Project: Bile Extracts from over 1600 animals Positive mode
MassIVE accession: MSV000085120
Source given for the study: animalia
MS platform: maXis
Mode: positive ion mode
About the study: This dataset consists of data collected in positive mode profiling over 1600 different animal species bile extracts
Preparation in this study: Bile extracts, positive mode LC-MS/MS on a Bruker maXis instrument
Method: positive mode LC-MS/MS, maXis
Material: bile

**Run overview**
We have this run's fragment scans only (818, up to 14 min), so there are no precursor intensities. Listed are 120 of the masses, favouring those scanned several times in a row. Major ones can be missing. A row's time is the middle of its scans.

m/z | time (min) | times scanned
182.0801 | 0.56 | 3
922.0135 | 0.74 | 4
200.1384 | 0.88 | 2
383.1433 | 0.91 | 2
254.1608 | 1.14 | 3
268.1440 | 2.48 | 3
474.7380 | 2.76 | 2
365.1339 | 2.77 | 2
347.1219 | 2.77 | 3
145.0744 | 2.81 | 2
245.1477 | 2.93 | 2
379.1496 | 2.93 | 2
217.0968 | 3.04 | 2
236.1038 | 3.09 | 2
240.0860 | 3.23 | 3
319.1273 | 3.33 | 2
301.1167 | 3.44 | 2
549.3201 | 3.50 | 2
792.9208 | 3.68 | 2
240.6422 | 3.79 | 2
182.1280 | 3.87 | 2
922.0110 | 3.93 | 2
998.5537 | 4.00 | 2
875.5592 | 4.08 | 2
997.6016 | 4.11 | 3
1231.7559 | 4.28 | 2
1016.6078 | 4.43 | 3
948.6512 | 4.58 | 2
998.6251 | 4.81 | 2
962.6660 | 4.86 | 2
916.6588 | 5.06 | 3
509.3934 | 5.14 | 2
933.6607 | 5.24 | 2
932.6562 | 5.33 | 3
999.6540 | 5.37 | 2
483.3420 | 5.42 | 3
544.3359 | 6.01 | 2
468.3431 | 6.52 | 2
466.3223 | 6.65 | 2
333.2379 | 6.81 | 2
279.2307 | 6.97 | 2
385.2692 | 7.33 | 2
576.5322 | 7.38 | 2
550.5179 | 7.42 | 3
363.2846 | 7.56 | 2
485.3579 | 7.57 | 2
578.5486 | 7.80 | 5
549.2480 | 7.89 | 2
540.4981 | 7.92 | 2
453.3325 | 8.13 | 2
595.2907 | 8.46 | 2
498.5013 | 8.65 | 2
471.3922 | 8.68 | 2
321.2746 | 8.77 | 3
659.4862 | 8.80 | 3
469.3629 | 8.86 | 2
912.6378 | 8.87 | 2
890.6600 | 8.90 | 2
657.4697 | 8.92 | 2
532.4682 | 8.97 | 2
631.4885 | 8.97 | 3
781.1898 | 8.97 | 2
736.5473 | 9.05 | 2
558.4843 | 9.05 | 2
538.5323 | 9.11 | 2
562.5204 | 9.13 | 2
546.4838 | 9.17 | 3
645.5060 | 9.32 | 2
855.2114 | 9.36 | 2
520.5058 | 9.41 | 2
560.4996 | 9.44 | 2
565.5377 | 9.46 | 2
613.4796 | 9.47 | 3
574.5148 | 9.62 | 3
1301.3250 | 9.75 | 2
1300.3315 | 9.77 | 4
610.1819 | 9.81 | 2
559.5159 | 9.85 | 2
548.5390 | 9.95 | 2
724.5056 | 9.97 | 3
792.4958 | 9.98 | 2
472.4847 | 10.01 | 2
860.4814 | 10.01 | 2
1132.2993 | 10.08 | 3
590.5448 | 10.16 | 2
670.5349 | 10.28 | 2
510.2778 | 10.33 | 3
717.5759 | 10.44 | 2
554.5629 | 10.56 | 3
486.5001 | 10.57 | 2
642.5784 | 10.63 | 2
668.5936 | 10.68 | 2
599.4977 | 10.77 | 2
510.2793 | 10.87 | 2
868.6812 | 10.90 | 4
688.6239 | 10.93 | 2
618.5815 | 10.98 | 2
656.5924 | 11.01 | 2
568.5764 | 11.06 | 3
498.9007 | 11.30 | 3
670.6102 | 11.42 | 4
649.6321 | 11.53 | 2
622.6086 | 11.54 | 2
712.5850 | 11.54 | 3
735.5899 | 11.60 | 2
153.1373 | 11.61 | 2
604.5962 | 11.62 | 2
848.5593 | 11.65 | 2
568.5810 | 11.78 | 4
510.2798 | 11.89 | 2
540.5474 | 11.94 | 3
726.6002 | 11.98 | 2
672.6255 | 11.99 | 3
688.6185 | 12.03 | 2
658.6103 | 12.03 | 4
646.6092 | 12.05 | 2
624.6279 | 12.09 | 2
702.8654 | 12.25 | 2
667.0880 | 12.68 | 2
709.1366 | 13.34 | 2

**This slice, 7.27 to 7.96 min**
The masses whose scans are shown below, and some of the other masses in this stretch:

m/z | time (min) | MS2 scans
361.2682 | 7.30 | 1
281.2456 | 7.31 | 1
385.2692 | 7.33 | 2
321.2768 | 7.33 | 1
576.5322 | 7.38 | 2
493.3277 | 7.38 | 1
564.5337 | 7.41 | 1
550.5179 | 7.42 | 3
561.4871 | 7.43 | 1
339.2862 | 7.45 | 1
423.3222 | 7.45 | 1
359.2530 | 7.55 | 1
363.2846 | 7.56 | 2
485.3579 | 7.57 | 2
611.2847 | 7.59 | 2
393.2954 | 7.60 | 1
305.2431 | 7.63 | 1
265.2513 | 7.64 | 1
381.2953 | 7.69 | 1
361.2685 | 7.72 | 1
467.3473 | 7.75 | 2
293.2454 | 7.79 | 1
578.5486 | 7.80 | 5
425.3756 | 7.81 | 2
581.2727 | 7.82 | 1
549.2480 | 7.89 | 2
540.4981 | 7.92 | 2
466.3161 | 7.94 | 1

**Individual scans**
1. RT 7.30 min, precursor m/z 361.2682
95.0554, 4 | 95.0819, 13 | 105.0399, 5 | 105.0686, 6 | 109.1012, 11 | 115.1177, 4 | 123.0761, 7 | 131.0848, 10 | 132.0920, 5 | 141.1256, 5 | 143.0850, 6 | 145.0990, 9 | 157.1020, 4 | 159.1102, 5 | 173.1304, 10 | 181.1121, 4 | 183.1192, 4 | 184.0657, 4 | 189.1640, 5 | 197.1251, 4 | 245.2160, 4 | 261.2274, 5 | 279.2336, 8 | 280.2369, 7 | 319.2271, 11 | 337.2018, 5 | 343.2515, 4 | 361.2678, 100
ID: The ion is C21H38NaO3+. This ion alone may not settle the call.

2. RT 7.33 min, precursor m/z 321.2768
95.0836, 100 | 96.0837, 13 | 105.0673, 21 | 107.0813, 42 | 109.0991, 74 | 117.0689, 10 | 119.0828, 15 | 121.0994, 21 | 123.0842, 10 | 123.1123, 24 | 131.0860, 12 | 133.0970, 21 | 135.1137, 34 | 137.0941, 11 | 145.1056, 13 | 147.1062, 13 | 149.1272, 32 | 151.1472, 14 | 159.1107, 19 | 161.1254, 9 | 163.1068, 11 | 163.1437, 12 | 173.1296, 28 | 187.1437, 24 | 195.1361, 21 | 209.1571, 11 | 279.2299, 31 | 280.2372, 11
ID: Best ion formula, uncertain: C21H37O2+. This ion alone may not settle the call. Some main peaks are unassigned, so the spectrum may be mixed.

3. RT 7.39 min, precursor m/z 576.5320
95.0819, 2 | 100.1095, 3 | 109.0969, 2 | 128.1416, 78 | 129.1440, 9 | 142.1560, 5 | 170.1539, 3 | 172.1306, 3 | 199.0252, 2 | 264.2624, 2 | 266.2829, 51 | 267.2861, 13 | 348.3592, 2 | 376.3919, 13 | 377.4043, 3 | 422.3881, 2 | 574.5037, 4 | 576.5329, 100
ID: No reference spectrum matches. Formula candidates: C37H70NO3+, score 0.67. Top candidate: [M+H]+ of C37H69NO3. If C37H70NO3+: assigned product ions: 376.3919 C26H50N+, 266.2829 C18H36N+, 172.1306 C9H18NO2+, 128.1416 C8H18N+.

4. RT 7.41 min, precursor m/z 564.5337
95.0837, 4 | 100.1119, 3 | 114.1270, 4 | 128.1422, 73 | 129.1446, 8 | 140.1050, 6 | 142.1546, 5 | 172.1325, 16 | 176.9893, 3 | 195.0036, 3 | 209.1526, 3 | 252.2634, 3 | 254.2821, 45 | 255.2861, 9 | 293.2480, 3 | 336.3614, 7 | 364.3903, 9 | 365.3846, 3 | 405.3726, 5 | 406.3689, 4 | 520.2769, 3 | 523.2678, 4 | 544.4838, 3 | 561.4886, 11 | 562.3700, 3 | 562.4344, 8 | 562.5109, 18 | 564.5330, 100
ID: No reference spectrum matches. Formula candidates: C36H70NO3+, score 0.47. Low-mass fragments fit 128.1422 C8H18N+, 114.1270 C7H16N+.

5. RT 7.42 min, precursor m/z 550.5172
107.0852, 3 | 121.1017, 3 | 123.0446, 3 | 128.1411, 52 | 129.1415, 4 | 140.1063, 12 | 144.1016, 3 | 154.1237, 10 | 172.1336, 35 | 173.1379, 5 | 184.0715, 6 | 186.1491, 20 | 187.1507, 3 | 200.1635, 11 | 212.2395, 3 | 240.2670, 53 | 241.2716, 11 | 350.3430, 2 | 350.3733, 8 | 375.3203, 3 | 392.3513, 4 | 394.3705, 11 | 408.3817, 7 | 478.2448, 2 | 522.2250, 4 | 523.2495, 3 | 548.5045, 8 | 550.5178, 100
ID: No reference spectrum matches. No formula scored well. Low-mass fragments fit 172.1336 C9H18NO2+, 121.1017 C9H13+.

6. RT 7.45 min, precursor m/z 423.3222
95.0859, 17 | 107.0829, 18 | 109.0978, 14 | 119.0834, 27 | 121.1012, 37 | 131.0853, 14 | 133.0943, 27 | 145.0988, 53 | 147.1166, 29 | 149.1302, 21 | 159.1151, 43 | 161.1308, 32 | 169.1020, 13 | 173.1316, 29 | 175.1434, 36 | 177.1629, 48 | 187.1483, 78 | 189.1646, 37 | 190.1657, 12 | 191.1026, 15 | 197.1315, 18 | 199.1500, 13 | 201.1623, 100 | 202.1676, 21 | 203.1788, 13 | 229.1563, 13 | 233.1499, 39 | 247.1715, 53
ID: The ion is C29H43O2+. (p = 0.94).
Fragment ions:
  229.1563 = C16H21O+
  203.1788 = C15H23+
  201.1623 = C15H21+
  197.1315 = C15H17+
  187.1483 = C14H19+
  177.1629 = C13H21+
  173.1316 = C13H17+
  161.1308 = C12H17+
  159.1151 = C12H15+
  149.1302 = C11H17+
  147.1166 = C11H15+
  131.0853 = C10H11+
  121.1012 = C9H13+
  119.0834 = C9H11+
  95.0859 = C7H11+

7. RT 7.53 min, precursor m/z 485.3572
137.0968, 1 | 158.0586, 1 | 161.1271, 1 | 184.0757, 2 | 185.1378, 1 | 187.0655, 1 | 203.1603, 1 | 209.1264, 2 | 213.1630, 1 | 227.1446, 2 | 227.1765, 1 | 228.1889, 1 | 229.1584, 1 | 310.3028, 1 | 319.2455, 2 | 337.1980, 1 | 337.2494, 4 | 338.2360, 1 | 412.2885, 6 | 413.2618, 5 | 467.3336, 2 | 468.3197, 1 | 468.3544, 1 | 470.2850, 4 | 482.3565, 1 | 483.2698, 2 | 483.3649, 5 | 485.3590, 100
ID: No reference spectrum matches. No formula scored well. Low-mass fragments fit 137.0968 C9H13O+.

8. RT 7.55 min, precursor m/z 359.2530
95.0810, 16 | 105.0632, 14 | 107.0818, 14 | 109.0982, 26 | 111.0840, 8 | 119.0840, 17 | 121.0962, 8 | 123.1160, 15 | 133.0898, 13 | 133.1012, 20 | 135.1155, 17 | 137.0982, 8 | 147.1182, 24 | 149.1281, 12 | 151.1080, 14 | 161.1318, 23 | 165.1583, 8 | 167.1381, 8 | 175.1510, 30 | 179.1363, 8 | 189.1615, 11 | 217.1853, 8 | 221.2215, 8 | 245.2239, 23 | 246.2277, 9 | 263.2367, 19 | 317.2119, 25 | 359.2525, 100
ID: Best ion formula, uncertain: C21H36NaO3+. This ion alone may not settle the call. (p = 0.75).
Fragment ions:
  263.2367 = C18H31O+
  161.1318 = C12H17+
  151.1080 = C8H16NaO+
  135.1155 = C10H15+
  133.1012 = C10H13+
  123.1160 = C9H15+

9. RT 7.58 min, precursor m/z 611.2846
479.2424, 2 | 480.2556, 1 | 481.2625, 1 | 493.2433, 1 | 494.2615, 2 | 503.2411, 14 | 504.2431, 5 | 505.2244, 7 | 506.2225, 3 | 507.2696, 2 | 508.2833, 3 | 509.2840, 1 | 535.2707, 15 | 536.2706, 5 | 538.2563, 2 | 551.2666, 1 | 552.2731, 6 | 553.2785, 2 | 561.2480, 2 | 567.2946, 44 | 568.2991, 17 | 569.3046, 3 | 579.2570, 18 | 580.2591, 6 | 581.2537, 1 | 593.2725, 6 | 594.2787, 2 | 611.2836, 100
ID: Ion C35H39N4O6+, likely [M+H]+ of C35H38N4O6; structure open. (p = 0.85). Class: Tetrapyrroles and derivatives.
Fragment ions:
  611.2836 = precursor
  593.2725 = C35H37N4O5+
  579.2570 = C34H35N4O5+
  567.2946 = C34H39N4O4+
  561.2480 = C34H33N4O4+
  538.2563 = C34H36NO5+
  535.2707 = C33H35N4O3+
  508.2833 = C34H38NO3+
  506.2225 = C28H32N3O6+
  505.2244 = C31H29N4O3+
  479.2424 = C30H31N4O2+
Candidates for C35H38N4O6 [M+H]+, with the chance of each:
  0.23 CCC1c2cc3[nH]c4c(c3C)C(=O)C(C(=O)O)c4c3nc(cc4[nH]c(cc(n2)C1C)c(C(C)=O)c4C)C(C)C3CCC(=O)OC
  0.77 something else

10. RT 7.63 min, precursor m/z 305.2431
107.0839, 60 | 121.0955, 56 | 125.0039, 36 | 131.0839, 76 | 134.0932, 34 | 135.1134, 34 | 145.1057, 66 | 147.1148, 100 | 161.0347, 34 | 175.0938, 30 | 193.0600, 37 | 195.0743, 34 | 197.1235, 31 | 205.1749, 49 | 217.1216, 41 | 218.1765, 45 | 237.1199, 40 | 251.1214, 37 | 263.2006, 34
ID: Best ion formula, uncertain: C18H34NaO2+. This ion alone may not settle the call.

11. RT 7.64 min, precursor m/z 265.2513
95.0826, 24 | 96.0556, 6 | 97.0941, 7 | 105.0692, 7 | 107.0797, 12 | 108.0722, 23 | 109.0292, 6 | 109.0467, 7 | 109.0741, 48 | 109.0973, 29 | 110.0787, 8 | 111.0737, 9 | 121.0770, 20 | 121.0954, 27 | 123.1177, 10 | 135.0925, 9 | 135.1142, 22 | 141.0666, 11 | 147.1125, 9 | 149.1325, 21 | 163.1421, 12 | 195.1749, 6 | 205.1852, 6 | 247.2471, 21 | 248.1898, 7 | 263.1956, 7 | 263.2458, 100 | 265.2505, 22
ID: Best ion formula, uncertain: C18H33O+. The call may need more than this one scan. Some main peaks are unassigned, so the spectrum may be mixed.

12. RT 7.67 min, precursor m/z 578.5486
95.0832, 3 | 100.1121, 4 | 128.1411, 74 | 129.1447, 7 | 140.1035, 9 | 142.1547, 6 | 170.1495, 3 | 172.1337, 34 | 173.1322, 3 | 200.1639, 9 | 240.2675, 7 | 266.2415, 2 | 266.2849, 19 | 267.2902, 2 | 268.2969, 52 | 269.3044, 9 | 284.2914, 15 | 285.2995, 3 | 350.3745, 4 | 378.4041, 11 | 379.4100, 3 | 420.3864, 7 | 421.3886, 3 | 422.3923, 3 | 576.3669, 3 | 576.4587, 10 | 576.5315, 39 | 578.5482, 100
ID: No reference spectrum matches. No formula scored well. Low-mass fragments fit 172.1337 C9H18NO2+, 100.1121 C6H14N+.

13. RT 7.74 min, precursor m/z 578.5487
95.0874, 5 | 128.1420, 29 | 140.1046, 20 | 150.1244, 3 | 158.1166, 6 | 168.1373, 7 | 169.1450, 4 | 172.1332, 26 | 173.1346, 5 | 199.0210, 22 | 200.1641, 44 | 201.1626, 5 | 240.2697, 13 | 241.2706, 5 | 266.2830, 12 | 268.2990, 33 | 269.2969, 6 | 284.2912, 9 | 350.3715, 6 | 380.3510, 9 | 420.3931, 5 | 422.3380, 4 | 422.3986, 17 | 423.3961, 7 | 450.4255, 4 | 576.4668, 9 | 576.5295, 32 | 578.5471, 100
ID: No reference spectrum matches. Formula candidates: C37H72NO3+, score 0.45. Low-mass fragments fit 128.1420 C8H18N+.

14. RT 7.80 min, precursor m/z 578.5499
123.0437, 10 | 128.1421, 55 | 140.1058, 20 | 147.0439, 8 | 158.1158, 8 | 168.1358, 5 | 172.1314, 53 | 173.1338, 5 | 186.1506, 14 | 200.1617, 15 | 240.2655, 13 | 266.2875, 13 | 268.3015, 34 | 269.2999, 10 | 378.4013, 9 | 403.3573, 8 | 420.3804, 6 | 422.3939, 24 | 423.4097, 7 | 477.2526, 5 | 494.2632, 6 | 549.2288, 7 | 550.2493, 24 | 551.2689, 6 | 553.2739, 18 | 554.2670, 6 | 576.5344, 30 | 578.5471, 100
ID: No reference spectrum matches. No formula scored well. Low-mass fragments fit 128.1421 C8H18N+.

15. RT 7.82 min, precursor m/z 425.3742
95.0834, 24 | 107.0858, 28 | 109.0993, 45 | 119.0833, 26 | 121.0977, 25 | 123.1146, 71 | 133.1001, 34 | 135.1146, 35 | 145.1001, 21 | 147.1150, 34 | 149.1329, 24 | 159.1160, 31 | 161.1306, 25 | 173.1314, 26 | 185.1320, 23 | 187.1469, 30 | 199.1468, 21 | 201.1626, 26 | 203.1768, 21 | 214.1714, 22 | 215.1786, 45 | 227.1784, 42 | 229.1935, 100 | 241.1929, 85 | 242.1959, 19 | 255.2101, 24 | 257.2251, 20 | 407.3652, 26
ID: The ion is C30H49O+. (p = 1.00). Class: Prenol lipids.
Fragment ions:
  407.3652 = C30H47+
  257.2251 = C19H29+
  255.2101 = C19H27+
  241.1929 = C18H25+
  229.1935 = C17H25+
  227.1784 = C17H23+
  215.1786 = C16H23+
  203.1768 = C15H23+
  201.1626 = C15H21+
  199.1468 = C15H19+
  187.1469 = C14H19+
  185.1320 = C14H17+
  173.1314 = C13H17+
  161.1306 = C12H17+
  159.1160 = C12H15+
  149.1329 = C11H17+
  147.1150 = C11H15+
  145.1001 = C11H13+
  133.1001 = C10H13+
  109.0993 = C8H13+
  107.0858 = C8H11+

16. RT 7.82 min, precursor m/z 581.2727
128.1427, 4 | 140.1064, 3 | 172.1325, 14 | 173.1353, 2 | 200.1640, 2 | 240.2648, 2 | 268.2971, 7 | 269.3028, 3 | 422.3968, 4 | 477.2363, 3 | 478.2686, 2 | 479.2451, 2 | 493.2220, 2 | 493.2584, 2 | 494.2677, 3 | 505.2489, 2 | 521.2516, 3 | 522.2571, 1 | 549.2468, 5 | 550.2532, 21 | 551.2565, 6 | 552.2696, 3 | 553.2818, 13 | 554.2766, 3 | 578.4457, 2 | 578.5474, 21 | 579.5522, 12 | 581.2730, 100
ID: Ion C34H37N4O5+, likely [M+H]+ of C34H36N4O5; structure open. This scan alone may not settle the call. (p = 0.87).
Fragment ions:
  581.2730 = precursor
  553.2818 = C33H37N4O4+
  549.2468 = C33H33N4O4+
  521.2516 = C32H33N4O3+
  505.2489 = C33H33N2O3+
  494.2677 = C33H36NO3+
  493.2584 = C31H33N4O2+
  493.2220 = C30H29N4O3+
  479.2451 = C30H31N4O2+
  200.1640 = C11H22NO2+
  172.1325 = C9H18NO2+
  140.1064 = C8H14NO+
  128.1427 = C8H18N+
Candidates for C34H36N4O5 [M+H]+, with the chance of each:
  0.21 C=CC1=C(C)c2cc3nc(c4c5[nH]c(cc6[nH]c(cc1n2)C(C)C6CC)c(C)c5C(=O)OC4=O)C(CCC(=O)OC)C3C
  0.09 C=Cc1c2[nH]c(c1C)C=C1NC(=C3CC(=O)OC(=O)c4c3[nH]c(c4C)C=c3[nH]c(c(C)c3CC)=C2)C(CCC(=O)O)C1C
  0.03 C=Cc1c2[nH]c(c1C)C=C1NC(=C3c4[nH]c(c(C)c4C(=O)C3C(=O)O)C=c3[nH]c(c(C)c3CC)=C2)C(CCC(=O)O)C1C
  0.67 something else

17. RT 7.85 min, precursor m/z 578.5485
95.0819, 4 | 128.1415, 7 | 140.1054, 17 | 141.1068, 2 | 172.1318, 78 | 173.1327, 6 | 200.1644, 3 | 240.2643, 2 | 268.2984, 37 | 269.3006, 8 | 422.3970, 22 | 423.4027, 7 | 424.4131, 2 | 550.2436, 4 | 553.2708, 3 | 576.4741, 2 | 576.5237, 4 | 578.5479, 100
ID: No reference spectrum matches. Formula candidates: C37H72NO3+, score 0.78. Top candidate: [M+H]+ of C37H71NO3. If C37H72NO3+: assigned product ions: 422.3970 C27H52NO2+, 268.2984 C18H38N+, 172.1318 C9H18NO2+, 140.1054 C8H14NO+, 128.1415 C8H18N+.

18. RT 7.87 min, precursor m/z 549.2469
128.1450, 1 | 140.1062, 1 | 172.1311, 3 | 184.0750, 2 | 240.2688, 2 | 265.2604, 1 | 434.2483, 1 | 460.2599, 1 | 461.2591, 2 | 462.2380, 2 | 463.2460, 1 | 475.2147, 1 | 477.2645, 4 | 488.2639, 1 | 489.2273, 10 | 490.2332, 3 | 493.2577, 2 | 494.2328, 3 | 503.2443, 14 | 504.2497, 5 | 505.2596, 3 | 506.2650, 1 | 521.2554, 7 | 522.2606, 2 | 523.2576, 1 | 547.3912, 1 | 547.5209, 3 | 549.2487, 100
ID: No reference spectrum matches. Formula candidates: C20H41N2O15+, score 0.20. Precursor loses C2H4O2 to 489.2273.

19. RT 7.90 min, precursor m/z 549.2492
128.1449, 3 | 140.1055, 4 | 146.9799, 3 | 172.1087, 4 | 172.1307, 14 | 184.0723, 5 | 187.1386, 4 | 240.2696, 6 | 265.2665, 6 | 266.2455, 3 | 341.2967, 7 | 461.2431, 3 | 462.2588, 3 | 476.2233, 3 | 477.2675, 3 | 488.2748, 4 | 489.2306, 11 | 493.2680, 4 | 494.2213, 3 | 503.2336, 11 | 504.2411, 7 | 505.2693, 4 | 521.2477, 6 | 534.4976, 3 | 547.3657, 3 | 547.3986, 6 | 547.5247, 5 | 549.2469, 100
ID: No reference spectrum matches. No formula scored well. Precursor loses C2H4O2 to 489.2306.

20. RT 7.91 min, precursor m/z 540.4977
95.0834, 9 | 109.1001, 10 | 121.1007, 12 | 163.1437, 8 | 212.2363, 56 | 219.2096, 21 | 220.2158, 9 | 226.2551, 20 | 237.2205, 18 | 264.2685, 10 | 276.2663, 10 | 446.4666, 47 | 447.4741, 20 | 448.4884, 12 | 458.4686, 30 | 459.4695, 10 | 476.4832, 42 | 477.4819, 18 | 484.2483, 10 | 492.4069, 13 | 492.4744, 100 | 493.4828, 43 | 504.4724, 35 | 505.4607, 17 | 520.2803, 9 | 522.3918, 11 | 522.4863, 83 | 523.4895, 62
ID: The ion is C33H66NO4+. (p = 0.99).
Fragment ions:
  522.4863 = C33H64NO3+
  505.4607 = C33H61O3+
  504.4724 = C33H62NO2+
  492.4744 = C32H62NO2+
  476.4832 = C32H62NO+
  458.4686 = C32H60N+
  448.4884 = C31H62N+
  446.4666 = C31H60N+
  276.2663 = C19H34N+
  264.2685 = C18H34N+
  237.2205 = C16H29O+
  219.2096 = C16H27+
  212.2363 = C14H30N+
  121.1007 = C9H13+
  109.1001 = C8H13+

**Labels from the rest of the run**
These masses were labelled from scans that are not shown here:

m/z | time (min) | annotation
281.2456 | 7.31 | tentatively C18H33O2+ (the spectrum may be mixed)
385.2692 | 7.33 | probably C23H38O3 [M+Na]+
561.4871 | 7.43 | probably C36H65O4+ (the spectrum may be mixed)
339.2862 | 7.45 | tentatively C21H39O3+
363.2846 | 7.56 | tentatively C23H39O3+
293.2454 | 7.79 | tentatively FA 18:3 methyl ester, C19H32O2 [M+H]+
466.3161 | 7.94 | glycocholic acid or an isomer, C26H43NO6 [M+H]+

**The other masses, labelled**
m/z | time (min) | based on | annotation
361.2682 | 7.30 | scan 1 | probably C21H38NaO3+
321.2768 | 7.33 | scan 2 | tentatively C21H37O2+ (the spectrum may be mixed)
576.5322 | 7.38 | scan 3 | unassigned
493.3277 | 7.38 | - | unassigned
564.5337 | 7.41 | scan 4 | unassigned
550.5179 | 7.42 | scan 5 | unassigned
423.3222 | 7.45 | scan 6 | C29H43O2+
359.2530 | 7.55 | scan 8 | tentatively C21H36NaO3+
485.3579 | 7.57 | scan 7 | unassigned
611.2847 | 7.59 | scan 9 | probably C35H38N4O6 [M+H]+
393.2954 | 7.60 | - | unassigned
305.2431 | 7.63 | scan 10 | tentatively C18H34NaO2+
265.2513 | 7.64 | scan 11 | tentatively C18H33O+ (the spectrum may be mixed)
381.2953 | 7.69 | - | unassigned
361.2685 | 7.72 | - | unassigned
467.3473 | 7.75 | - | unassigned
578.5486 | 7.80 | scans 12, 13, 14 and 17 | unassigned
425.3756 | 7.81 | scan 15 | C30H49O+
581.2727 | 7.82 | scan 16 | probably C34H36N4O5 [M+H]+
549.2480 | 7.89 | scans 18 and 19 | unassigned
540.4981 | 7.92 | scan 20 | C33H66NO4+